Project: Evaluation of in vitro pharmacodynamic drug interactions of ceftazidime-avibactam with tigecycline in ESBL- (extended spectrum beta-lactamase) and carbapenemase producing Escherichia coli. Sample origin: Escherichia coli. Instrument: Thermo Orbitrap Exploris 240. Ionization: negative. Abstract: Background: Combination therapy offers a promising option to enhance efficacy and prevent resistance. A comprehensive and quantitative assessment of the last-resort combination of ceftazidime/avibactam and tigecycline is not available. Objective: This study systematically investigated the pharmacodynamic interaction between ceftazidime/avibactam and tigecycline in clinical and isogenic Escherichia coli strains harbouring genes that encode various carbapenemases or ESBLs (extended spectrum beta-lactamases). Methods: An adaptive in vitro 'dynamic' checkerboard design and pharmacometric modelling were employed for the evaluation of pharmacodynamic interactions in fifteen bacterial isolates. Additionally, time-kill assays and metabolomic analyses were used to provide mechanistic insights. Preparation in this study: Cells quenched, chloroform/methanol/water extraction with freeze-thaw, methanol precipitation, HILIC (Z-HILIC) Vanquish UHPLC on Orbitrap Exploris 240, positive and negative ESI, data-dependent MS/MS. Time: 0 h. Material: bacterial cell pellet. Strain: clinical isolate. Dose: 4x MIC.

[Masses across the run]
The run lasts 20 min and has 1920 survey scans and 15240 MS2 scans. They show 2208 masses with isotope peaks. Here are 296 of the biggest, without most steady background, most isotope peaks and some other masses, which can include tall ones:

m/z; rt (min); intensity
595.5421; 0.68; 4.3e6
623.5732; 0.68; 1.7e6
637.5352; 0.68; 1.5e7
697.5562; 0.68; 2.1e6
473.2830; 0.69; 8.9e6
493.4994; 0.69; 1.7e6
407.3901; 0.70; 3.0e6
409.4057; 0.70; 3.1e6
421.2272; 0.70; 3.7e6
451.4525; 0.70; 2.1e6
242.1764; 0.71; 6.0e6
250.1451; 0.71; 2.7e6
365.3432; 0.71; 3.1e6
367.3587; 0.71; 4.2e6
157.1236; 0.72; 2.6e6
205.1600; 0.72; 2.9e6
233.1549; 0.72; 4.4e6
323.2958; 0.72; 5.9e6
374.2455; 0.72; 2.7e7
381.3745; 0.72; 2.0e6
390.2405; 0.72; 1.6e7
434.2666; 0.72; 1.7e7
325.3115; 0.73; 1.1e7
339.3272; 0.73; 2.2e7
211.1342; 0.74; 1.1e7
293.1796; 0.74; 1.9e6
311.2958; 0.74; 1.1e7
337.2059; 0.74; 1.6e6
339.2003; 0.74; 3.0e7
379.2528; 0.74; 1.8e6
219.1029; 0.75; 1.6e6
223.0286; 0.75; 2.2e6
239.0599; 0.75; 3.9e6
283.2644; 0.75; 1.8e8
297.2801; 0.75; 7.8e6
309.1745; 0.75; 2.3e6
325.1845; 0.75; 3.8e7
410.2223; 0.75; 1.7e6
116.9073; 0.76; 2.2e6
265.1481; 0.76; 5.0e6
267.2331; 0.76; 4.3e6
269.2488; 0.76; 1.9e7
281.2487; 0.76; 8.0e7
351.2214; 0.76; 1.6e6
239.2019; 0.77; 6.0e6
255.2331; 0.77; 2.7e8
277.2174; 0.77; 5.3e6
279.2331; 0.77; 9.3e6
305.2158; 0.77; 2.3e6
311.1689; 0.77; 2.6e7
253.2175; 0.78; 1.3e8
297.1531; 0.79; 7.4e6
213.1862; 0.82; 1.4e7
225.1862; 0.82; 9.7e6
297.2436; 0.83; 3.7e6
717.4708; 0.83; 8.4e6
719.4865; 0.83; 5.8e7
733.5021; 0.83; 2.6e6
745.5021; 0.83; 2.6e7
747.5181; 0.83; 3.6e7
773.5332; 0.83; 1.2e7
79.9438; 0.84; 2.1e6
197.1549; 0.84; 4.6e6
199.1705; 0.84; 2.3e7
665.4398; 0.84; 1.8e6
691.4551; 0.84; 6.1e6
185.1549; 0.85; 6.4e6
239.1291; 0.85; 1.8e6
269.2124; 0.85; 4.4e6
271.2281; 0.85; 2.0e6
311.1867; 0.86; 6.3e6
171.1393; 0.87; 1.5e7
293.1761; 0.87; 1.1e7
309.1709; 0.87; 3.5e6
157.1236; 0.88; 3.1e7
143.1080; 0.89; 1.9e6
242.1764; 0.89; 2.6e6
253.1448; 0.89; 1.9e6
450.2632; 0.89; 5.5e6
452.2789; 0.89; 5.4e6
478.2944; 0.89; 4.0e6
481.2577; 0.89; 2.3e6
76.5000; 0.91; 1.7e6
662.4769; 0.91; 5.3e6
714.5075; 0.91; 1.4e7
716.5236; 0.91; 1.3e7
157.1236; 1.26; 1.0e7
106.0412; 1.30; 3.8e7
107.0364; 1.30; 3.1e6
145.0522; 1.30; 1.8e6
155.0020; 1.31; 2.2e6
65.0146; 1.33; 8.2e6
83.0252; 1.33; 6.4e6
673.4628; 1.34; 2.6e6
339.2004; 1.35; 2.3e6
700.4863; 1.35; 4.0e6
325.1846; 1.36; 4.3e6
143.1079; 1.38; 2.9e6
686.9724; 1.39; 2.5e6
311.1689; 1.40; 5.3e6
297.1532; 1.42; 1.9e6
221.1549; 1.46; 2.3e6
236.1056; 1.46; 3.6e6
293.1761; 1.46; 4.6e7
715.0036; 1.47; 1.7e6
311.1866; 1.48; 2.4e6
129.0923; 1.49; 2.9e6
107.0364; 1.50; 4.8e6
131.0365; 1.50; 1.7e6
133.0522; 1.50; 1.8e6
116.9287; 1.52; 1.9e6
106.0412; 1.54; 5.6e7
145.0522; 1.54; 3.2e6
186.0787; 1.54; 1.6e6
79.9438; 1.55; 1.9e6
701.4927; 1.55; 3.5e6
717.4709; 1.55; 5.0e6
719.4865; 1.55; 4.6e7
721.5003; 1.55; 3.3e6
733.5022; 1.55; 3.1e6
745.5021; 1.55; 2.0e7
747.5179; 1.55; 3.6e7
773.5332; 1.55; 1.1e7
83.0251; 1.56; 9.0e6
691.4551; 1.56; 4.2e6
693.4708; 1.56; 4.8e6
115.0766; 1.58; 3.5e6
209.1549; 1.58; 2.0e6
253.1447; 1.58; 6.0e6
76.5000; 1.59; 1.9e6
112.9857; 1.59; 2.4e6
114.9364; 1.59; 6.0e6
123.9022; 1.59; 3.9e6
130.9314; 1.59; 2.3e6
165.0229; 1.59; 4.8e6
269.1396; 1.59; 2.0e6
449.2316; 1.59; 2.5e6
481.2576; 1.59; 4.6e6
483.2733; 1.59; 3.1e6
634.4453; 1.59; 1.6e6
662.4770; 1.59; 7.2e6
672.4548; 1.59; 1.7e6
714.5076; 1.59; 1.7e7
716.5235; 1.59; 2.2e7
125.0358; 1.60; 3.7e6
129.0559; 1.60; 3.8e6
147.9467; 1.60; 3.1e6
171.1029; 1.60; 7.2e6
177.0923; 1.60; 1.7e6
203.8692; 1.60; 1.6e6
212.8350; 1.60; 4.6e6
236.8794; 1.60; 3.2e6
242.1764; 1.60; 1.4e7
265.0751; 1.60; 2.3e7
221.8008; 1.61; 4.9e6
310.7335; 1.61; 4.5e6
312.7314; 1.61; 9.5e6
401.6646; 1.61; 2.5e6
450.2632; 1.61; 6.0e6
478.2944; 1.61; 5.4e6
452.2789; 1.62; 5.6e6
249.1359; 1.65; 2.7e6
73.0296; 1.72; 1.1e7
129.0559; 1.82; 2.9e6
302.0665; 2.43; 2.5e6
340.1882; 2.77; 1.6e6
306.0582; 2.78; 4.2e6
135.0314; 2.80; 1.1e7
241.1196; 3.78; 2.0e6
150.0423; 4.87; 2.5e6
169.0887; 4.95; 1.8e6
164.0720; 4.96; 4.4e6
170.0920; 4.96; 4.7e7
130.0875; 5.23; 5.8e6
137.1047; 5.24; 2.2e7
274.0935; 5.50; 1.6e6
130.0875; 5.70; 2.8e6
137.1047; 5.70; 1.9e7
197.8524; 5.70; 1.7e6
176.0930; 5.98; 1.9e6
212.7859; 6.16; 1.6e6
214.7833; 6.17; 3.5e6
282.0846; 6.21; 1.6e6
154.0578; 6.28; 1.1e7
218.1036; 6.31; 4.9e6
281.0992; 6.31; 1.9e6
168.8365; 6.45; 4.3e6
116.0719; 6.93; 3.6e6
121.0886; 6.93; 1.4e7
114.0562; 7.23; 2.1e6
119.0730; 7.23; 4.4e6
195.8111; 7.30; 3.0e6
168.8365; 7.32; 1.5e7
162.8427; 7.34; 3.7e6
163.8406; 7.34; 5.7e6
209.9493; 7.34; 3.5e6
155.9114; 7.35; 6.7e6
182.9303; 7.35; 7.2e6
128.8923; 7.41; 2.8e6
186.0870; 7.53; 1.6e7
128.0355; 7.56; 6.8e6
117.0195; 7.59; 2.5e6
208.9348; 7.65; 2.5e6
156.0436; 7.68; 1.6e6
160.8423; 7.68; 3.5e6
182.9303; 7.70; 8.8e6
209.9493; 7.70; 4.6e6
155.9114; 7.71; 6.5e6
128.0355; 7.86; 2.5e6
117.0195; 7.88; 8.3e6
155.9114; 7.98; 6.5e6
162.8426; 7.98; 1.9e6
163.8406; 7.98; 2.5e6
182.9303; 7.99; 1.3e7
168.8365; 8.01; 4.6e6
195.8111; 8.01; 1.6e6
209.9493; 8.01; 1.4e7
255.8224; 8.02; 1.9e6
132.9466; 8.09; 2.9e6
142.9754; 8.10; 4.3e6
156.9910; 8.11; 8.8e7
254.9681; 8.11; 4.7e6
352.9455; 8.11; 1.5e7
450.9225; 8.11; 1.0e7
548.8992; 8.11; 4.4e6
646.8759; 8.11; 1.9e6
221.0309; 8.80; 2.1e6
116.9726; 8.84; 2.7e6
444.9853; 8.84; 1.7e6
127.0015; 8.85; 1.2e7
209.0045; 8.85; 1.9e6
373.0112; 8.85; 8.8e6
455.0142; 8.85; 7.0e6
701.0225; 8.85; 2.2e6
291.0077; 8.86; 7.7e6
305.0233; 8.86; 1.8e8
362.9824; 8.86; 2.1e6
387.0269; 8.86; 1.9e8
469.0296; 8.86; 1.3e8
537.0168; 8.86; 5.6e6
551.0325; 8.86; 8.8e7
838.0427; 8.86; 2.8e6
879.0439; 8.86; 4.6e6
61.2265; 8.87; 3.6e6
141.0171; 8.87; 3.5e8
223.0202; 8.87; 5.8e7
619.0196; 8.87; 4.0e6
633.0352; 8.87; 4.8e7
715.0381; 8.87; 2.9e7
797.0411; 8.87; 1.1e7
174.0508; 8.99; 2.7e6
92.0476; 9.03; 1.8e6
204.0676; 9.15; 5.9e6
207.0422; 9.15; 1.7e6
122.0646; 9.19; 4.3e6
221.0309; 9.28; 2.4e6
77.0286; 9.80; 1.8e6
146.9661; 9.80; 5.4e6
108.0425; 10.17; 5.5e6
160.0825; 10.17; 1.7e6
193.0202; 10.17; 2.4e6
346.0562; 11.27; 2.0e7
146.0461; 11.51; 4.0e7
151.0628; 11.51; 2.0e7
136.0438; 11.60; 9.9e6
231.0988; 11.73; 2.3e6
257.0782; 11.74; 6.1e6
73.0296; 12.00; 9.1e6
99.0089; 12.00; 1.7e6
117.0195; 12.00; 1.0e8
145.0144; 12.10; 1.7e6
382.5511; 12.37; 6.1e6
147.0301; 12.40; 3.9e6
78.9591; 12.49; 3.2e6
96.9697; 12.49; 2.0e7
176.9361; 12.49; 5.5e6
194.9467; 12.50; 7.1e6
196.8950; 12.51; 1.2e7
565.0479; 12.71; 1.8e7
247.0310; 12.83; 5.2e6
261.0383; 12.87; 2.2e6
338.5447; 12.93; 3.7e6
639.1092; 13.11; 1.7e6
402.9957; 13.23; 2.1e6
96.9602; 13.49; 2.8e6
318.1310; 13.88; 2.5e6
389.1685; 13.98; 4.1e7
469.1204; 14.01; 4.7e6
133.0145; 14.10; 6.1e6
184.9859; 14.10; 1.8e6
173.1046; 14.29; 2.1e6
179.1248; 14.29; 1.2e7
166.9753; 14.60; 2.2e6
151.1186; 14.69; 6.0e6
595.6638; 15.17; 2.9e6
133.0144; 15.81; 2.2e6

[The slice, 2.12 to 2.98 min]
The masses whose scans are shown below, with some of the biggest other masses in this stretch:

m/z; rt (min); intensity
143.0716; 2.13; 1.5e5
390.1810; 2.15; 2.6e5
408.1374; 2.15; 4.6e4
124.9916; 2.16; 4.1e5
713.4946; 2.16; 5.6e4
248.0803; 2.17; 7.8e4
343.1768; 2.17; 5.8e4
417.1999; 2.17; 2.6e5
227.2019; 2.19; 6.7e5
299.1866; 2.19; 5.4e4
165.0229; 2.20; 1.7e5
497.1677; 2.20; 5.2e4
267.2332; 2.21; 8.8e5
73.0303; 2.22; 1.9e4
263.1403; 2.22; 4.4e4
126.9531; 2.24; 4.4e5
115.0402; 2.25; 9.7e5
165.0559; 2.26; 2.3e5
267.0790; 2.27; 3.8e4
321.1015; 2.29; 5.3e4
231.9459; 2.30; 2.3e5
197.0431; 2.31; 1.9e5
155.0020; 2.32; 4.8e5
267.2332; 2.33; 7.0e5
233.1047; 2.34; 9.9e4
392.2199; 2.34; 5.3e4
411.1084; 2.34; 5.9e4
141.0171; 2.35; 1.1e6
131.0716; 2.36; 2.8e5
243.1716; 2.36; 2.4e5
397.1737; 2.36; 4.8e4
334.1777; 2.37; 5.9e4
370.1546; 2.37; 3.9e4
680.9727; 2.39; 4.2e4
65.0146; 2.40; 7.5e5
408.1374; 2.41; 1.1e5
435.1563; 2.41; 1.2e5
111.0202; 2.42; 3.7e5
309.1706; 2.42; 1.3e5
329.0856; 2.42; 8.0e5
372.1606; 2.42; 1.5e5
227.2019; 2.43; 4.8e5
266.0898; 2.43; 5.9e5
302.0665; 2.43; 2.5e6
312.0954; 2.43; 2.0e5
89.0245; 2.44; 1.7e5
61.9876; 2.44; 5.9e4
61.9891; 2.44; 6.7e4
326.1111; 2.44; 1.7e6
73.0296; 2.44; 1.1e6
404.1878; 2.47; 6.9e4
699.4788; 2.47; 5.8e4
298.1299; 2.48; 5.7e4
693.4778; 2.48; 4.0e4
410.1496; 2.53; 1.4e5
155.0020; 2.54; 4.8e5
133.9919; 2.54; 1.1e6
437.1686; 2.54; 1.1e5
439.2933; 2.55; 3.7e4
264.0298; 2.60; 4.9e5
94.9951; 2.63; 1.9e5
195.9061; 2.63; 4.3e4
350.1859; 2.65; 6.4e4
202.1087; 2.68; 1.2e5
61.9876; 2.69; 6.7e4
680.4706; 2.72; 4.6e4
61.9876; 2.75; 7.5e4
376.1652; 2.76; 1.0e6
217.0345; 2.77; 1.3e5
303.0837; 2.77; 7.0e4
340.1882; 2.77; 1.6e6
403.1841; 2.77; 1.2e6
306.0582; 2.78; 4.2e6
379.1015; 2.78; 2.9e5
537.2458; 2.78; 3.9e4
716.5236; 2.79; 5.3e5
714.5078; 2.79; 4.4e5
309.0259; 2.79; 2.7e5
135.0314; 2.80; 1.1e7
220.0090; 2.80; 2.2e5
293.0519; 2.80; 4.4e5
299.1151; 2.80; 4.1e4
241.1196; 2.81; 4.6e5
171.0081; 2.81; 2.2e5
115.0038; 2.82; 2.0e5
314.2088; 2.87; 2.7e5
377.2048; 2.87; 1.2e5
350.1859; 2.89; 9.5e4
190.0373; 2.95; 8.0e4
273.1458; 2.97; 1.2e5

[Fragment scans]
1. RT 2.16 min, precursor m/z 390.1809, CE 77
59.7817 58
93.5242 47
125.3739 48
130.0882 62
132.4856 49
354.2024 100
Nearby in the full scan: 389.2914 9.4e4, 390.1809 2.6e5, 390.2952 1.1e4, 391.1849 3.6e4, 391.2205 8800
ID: Tentative composition C17H29ClN3O5-. A better scan would help confirm this. Some main peaks are unassigned, so the spectrum may be mixed.

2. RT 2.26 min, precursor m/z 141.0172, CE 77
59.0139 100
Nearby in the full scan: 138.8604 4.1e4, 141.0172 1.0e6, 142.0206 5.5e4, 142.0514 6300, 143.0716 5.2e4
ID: Tentative composition C4H6NaO4-. This ion alone may not settle the call.
Peaks:
59.0139 = C2H3O2- (loss of C2H3NaO2)

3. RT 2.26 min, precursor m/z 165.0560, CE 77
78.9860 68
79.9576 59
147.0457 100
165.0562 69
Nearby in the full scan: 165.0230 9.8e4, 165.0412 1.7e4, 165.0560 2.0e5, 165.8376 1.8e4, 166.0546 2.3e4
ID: Composition C9H9O3-; not identified further.

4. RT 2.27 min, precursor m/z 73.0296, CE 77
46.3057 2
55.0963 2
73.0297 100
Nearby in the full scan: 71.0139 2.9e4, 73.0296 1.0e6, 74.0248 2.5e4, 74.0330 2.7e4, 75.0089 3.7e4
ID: Composition C3H5O2-; not identified further. A better scan would help confirm this.

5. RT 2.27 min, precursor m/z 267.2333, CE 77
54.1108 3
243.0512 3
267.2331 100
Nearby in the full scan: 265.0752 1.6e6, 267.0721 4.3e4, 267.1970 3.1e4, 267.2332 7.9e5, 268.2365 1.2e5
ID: Tentative composition C17H31O2-. A better scan would help confirm this.

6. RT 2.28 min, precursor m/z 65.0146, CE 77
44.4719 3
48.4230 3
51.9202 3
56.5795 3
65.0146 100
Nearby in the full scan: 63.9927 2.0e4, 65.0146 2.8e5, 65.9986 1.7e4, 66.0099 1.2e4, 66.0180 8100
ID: Composition C3HN2-; not identified further. A better scan would help confirm this.

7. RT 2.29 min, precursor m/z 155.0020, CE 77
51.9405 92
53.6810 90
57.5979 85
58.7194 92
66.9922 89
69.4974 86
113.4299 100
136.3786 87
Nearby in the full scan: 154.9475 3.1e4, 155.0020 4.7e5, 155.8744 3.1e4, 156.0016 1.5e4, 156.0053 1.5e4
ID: Tentative composition C3H7O5S-. A better scan would help confirm this. Some main peaks are unassigned, so the spectrum may be mixed.

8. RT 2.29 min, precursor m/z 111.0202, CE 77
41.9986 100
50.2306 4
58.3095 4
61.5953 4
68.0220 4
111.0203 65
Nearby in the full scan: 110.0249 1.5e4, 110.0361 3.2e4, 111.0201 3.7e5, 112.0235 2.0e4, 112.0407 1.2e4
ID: Composition C4H3N2O2-; not identified further. A better scan would help confirm this.
Peaks:
41.9986 = CNO- (loss of C3H3NO)
111.0203 = precursor

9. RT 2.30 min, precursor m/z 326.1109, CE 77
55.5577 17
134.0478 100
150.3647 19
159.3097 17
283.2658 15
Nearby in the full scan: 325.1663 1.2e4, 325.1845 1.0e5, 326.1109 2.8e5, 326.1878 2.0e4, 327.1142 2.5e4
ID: Composition C12H16N5O6-; not identified further. A better scan would help confirm this.
Peaks:
134.0478 = C5H4N5-

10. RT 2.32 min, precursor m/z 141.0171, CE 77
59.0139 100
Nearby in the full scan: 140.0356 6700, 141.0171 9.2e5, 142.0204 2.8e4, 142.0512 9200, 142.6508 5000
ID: Tentative composition C4H6NaO4-. This ion alone may not settle the call.
Peaks:
59.0139 = C2H3O2- (loss of C2H3NaO2)

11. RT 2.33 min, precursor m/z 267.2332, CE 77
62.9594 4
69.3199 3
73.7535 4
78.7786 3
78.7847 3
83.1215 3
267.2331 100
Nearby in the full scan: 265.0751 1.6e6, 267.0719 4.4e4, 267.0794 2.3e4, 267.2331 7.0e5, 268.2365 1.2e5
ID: Tentative composition C17H31O2-. A better scan would help confirm this.

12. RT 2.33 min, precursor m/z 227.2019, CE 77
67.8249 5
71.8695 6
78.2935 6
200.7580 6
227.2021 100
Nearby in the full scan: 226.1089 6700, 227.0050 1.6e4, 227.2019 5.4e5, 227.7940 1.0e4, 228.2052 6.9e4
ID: Composition C14H27O2-; not identified further. A better scan would help confirm this.

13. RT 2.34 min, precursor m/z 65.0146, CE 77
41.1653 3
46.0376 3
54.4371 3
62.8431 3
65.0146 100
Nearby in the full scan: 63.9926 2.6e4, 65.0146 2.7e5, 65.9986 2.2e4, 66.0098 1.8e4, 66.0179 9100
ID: Composition C3HN2-; not identified further. A better scan would help confirm this.

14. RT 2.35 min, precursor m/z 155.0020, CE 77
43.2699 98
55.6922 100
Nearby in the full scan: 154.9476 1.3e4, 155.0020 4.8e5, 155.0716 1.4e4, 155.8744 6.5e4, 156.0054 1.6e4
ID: Tentative composition C3H7O5S-. A better scan would help confirm this. Some main peaks are unassigned, so the spectrum may be mixed.

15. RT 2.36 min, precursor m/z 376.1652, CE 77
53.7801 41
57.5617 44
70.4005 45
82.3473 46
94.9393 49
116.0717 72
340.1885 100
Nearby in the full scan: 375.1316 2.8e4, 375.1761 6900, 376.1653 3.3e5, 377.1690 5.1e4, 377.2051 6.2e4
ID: Composition C16H27ClN3O5-; not identified further. This ion alone may not settle the call. Some main peaks are unassigned, so the spectrum may be mixed.

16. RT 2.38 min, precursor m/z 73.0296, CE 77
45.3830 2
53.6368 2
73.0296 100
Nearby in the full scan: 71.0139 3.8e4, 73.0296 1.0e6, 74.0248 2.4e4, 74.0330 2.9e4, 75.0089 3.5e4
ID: Composition C3H5O2-; not identified further. A better scan would help confirm this.

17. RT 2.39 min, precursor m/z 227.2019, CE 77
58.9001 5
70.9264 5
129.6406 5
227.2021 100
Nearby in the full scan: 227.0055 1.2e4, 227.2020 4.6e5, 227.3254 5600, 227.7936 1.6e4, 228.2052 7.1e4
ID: Composition C14H27O2-; not identified further. A better scan would help confirm this.

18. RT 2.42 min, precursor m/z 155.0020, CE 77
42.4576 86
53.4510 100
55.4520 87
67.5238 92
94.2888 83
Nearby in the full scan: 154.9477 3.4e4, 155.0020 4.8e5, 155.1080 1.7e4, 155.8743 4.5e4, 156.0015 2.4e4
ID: Tentative composition C3H7O5S-. A better scan would help confirm this. Some main peaks are unassigned, so the spectrum may be mixed.

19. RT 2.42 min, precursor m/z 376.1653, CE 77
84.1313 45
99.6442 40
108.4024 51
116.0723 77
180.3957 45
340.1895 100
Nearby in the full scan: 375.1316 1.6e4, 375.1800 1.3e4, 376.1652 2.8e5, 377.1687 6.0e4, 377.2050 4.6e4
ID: Composition C16H27ClN3O5-; not identified further. This ion alone may not settle the call. Some main peaks are unassigned, so the spectrum may be mixed.

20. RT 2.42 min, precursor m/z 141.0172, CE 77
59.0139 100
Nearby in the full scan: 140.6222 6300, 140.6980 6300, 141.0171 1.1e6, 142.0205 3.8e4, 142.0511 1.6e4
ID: Tentative composition C4H6NaO4-. This ion alone may not settle the call.
Peaks:
59.0139 = C2H3O2- (loss of C2H3NaO2)

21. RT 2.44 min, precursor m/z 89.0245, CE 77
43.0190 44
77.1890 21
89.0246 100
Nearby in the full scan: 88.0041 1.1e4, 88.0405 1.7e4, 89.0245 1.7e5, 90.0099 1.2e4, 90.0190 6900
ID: Composition C3H5O3-; not identified further. A better scan would help confirm this.
Peaks:
43.0190 = C2H3O- (loss of CH2O2)
89.0246 = precursor

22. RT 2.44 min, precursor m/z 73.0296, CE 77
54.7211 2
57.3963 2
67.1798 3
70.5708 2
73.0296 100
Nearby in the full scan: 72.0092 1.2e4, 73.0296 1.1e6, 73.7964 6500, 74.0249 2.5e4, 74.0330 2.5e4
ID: Tentative composition C3H5O2-. A better scan would help confirm this.

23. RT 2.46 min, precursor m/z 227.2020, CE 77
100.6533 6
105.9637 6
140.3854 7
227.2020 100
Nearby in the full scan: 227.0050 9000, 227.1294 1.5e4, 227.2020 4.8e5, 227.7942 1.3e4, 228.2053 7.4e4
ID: Tentative composition C14H27O2-. A better scan would help confirm this.

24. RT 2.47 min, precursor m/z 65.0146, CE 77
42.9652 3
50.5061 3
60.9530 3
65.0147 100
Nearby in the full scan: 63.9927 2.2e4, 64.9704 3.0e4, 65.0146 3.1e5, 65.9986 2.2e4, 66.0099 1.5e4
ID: Composition C3HN2-; not identified further. A better scan would help confirm this.

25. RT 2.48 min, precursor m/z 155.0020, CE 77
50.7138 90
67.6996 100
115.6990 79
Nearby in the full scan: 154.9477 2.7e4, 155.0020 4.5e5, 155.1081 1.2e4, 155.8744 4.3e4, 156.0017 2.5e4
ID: Tentative composition C3H7O5S-. A better scan would help confirm this. Some main peaks are unassigned, so the spectrum may be mixed.

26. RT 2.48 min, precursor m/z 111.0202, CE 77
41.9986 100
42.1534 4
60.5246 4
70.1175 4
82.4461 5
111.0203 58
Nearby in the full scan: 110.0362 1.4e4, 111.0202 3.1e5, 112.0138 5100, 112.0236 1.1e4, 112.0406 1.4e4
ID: Composition C4H3N2O2-; not identified further. A better scan would help confirm this.
Peaks:
41.9986 = CNO- (loss of C3H3NO)
111.0203 = precursor

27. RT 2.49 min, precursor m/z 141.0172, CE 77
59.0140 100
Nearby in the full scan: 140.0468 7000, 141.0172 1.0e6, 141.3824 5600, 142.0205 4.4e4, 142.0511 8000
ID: Tentative composition C4H6NaO4-. This ion alone may not settle the call.
Peaks:
59.0140 = C2H3O2- (loss of C2H3NaO2)

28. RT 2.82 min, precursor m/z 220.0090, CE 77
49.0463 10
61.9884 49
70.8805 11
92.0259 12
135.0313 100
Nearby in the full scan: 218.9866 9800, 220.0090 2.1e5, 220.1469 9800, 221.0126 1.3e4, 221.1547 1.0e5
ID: Formula: undetermined. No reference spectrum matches.

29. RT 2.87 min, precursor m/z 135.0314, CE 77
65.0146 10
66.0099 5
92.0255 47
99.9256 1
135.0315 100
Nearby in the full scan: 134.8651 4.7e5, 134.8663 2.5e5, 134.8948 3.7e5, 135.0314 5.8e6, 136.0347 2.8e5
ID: Composition C5H3N4O-; not identified further.
Peaks:
65.0146 = C3HN2- (loss of C2H2N2O)
92.0255 = C4H2N3- (loss of HNCO)
135.0315 = precursor

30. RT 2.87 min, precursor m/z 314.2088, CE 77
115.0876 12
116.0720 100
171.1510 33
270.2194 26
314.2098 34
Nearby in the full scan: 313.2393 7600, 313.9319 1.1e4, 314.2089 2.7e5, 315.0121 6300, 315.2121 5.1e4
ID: [M-H]- of C15H29N3O4; probably CC(C)C(N)C(=O)NC(C(=O)NC(C(=O)O)C(C)C)C(C)C or a near isomer.
Peaks:
115.0876 = C5H11N2O-
116.0720 = C5H10NO2-
171.1510 = C9H19N2O-
270.2194 = C14H28N3O2- (loss of CO2)
314.2098 = precursor

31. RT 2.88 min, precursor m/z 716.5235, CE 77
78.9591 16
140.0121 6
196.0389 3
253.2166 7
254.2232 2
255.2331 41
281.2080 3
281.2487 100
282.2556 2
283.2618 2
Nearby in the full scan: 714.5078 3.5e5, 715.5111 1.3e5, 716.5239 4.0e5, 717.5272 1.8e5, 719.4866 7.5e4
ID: The fragments point to phosphatidylethanolamine: PE 16:0_18:1, C39H76NO8P, [M-H]-.
Peaks:
78.9591 = O3P-
140.0121 = C2H7NO4P-
255.2331 = C16H31O2-
281.2487 = C18H33O2-

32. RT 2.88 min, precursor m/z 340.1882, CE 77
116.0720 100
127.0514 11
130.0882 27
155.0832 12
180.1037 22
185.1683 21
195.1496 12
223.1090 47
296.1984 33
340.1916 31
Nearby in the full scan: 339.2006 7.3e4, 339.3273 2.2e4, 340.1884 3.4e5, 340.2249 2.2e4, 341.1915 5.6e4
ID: This mass peaks at the same time as that of scan 15, and together they fit one molecule, C16H27N3O5, as [M+Cl]- there and [M-H]- here. The ion is then C16H26N3O5-.
Peaks:
116.0720 = C5H10NO2-
127.0514 = C5H7N2O2-
130.0882 = C6H12NO2-
155.0832 = C7H11N2O2-
180.1037 = C10H14NO2-
195.1496 = C11H19N2O-
223.1090 = C11H15N2O3-
296.1984 = C15H26N3O3- (loss of CO2)
340.1916 = precursor

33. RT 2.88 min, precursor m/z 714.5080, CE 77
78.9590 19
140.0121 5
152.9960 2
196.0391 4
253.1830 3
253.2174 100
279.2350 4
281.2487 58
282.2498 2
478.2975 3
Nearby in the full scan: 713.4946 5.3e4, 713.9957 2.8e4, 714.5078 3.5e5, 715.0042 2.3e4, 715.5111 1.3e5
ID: phosphatidylethanolamine; PE 16:1_18:1; C39H74NO8P; [M-H]-.
Peaks:
78.9590 = O3P-
140.0121 = C2H7NO4P-
196.0391 = C5H11NO5P-
253.2174 = C16H29O2-
281.2487 = C18H33O2-

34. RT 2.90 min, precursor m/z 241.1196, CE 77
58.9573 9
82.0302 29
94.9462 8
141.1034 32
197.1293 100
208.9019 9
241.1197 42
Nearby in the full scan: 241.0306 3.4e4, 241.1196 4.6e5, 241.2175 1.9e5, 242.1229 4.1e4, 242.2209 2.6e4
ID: C11H17N2O4-; most likely C11H18N2O4 as [M-H]-. No structure assigned.
Chance of each structure for C11H18N2O4 [M-H]-:
Pyroglutamylleucine, CC(C)CC(NC(=O)C1CCC(=O)N1)C(=O)O 0.18
PyroglutamylIsoleucine, CCC(C)C(NC(=O)C1CCC(=O)N1)C(=O)O 0.10
not listed 0.72
Peaks:
82.0302 = C4H4NO-
141.1034 = C7H13N2O-
197.1293 = C10H17N2O2- (loss of CO2)
241.1197 = precursor

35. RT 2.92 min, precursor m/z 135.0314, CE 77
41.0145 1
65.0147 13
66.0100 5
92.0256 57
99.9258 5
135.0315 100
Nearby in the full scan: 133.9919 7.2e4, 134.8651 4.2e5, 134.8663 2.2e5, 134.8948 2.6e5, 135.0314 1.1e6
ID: Composition C5H3N4O-; not identified further.
Peaks:
65.0147 = C3HN2- (loss of C2H2N2O)
92.0256 = C4H2N3- (loss of HNCO)
135.0315 = precursor

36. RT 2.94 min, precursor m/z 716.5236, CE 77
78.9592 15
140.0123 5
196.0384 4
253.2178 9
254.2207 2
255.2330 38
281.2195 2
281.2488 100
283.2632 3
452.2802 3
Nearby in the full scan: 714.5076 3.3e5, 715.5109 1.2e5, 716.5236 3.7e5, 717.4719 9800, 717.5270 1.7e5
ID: phosphatidylethanolamine; PE 16:0_18:1; C39H76NO8P; [M-H]-. Double-bond positions are not determined.
Peaks:
78.9592 = O3P-
140.0123 = C2H7NO4P-
253.2178 = C16H29O2-
255.2330 = C16H31O2-
281.2488 = C18H33O2-

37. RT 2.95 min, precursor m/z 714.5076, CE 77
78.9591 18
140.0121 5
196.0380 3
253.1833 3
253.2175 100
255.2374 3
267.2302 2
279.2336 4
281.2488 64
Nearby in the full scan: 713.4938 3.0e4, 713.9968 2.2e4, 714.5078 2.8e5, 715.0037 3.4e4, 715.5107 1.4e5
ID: The fragments point to phosphatidylethanolamine: PE 16:1_18:1, C39H74NO8P, [M-H]-.
Peaks:
78.9591 = O3P-
140.0121 = C2H7NO4P-
253.2175 = C16H29O2-
281.2488 = C18H33O2-

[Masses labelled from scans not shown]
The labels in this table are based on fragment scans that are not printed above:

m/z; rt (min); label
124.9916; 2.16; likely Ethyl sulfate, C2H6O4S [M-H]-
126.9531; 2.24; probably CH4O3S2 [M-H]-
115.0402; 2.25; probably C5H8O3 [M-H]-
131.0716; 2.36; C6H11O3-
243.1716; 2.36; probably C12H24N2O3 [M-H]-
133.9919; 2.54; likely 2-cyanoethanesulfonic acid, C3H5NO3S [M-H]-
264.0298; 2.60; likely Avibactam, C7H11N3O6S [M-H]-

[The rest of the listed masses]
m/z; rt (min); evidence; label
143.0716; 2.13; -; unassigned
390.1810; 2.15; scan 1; tentatively C17H29ClN3O5- (the spectrum may be mixed)
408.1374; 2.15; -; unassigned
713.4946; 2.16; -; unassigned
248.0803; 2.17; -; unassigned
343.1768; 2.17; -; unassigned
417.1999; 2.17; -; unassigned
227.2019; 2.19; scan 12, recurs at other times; probably C14H27O2- (perhaps background, or a peak's tail)
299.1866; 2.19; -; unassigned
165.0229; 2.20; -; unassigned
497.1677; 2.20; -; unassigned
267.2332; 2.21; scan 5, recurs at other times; tentatively C17H31O2- (perhaps background, or a peak's tail)
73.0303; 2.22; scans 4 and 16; probably C3H5O2-
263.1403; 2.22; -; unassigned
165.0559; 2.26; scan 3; probably C9H9O3-
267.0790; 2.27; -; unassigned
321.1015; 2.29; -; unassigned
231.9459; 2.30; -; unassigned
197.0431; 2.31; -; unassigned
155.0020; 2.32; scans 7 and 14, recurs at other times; tentatively C3H7O5S- (the spectrum may be mixed) (perhaps background, or a peak's tail)
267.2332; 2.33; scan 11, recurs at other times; tentatively C17H31O2- (perhaps background, or a peak's tail)
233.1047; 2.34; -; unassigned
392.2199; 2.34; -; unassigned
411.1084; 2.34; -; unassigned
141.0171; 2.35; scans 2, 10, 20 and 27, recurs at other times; tentatively C4H6NaO4- (perhaps background, or a peak's tail)
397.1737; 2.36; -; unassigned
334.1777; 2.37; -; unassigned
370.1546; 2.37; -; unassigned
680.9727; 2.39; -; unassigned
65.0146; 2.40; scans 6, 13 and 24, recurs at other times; probably C3HN2- (perhaps background, or a peak's tail)
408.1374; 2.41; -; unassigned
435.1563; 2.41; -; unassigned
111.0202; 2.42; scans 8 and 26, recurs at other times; probably C4H3N2O2- (perhaps background, or a peak's tail)
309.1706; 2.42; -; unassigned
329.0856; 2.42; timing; probably [M+NO3]- of the molecule that gives 326.1111 (C10H13N5O4)
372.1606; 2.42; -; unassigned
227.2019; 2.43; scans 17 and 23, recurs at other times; probably C14H27O2- (perhaps background, or a peak's tail)
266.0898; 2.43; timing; probably [M-H]- of the molecule that gives 326.1111 (C10H13N5O4)
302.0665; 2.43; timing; probably [M+Cl]- of the molecule that gives 326.1111 (C10H13N5O4)
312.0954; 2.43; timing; probably [M+HCOO]- of the molecule that gives 326.1111 (C10H13N5O4)
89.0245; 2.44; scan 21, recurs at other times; probably C3H5O3- (perhaps background, or a peak's tail)
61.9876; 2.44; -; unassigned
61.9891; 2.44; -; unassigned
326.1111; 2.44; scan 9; probably C12H16N5O6-, which with 266.0898, 312.0954, 302.0665 and 329.0856 fits [M+CH3COO]- of C10H13N5O4
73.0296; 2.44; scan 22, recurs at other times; tentatively C3H5O2- (perhaps background, or a peak's tail)
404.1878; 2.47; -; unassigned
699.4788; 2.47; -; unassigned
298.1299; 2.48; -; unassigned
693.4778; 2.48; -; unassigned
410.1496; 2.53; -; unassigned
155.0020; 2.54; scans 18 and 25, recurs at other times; tentatively C3H7O5S- (the spectrum may be mixed) (perhaps background, or a peak's tail)
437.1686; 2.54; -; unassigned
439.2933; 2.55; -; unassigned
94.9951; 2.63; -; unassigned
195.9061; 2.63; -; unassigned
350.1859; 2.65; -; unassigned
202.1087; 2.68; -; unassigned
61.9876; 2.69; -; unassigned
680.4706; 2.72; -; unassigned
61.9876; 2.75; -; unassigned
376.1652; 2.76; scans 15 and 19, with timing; probably [M+Cl]- of the molecule that gives 340.1882 (C16H27N3O5)
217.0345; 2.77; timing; probably [M-H+CH3COONa]- of the molecule that gives 135.0314 (C5H4N4O)
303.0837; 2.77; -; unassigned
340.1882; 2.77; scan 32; C16H26N3O5-, which with 376.1652 and 403.1841 fits [M-H]- of C16H27N3O5
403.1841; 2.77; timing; probably [M+NO3]- of the molecule that gives 340.1882 (C16H27N3O5)
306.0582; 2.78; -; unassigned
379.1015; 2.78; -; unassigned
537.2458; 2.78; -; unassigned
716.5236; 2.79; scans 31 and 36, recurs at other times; PE 16:0_18:1, C39H76NO8P [M-H]- (perhaps background, or a peak's tail)
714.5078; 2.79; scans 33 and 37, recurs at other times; PE 16:1_18:1, C39H74NO8P [M-H]- (perhaps background, or a peak's tail)
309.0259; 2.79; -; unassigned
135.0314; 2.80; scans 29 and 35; C5H3N4O-, which with 171.0081, 217.0345 and 293.0519 fits [M-H]- of C5H4N4O
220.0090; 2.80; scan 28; unassigned
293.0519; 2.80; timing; probably [2M+Na-2H]- of the molecule that gives 135.0314 (C5H4N4O)
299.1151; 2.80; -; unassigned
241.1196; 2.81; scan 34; probably C11H18N2O4 [M-H]-
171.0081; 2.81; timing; probably [M+Cl]- of the molecule that gives 135.0314 (C5H4N4O)
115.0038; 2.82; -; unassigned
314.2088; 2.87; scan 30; likely CC(C)C(N)C(=O)NC(C(=O)NC(C(=O)O)C(C)C)C(C)C or an isomer, C15H29N3O4 [M-H]-
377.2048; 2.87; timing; probably [M+NO3]- of the molecule that gives 314.2088 (likely CC(C)C(N)C(=O)NC(C(=O)NC(C(=O)O)C(C)C)C(C)C or an isomer)
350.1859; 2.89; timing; probably [M+Cl]- of the molecule that gives 314.2088 (likely CC(C)C(N)C(=O)NC(C(=O)NC(C(=O)O)C(C)C)C(C)C or an isomer)
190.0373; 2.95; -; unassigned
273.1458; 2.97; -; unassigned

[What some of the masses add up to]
- At 2.44 min, 5 masses probably come from one molecule, C10H13N5O4: 326.1111 [M+CH3COO]-, 266.0898 [M-H]-, 312.0954 [M+HCOO]-, 302.0665 [M+Cl]- and 329.0856 [M+NO3]-.
- At 2.77 min, 3 masses probably come from one molecule, C16H27N3O5: 340.1882 [M-H]-, 376.1652 [M+Cl]- and 403.1841 [M+NO3]-.
- At 2.80 min, 4 masses probably come from one molecule, C5H4N4O: 135.0314 [M-H]-, 171.0081 [M+Cl]-, 217.0345 [M-H+CH3COONa]- and 293.0519 [2M+Na-2H]-.
- At 2.87 min, 3 masses probably come from one molecule, likely CC(C)C(N)C(=O)NC(C(=O)NC(C(=O)O)C(C)C)C(C)C or an isomer (C15H29N3O4): 314.2088 [M-H]-, 350.1859 [M+Cl]- and 377.2048 [M+NO3]-.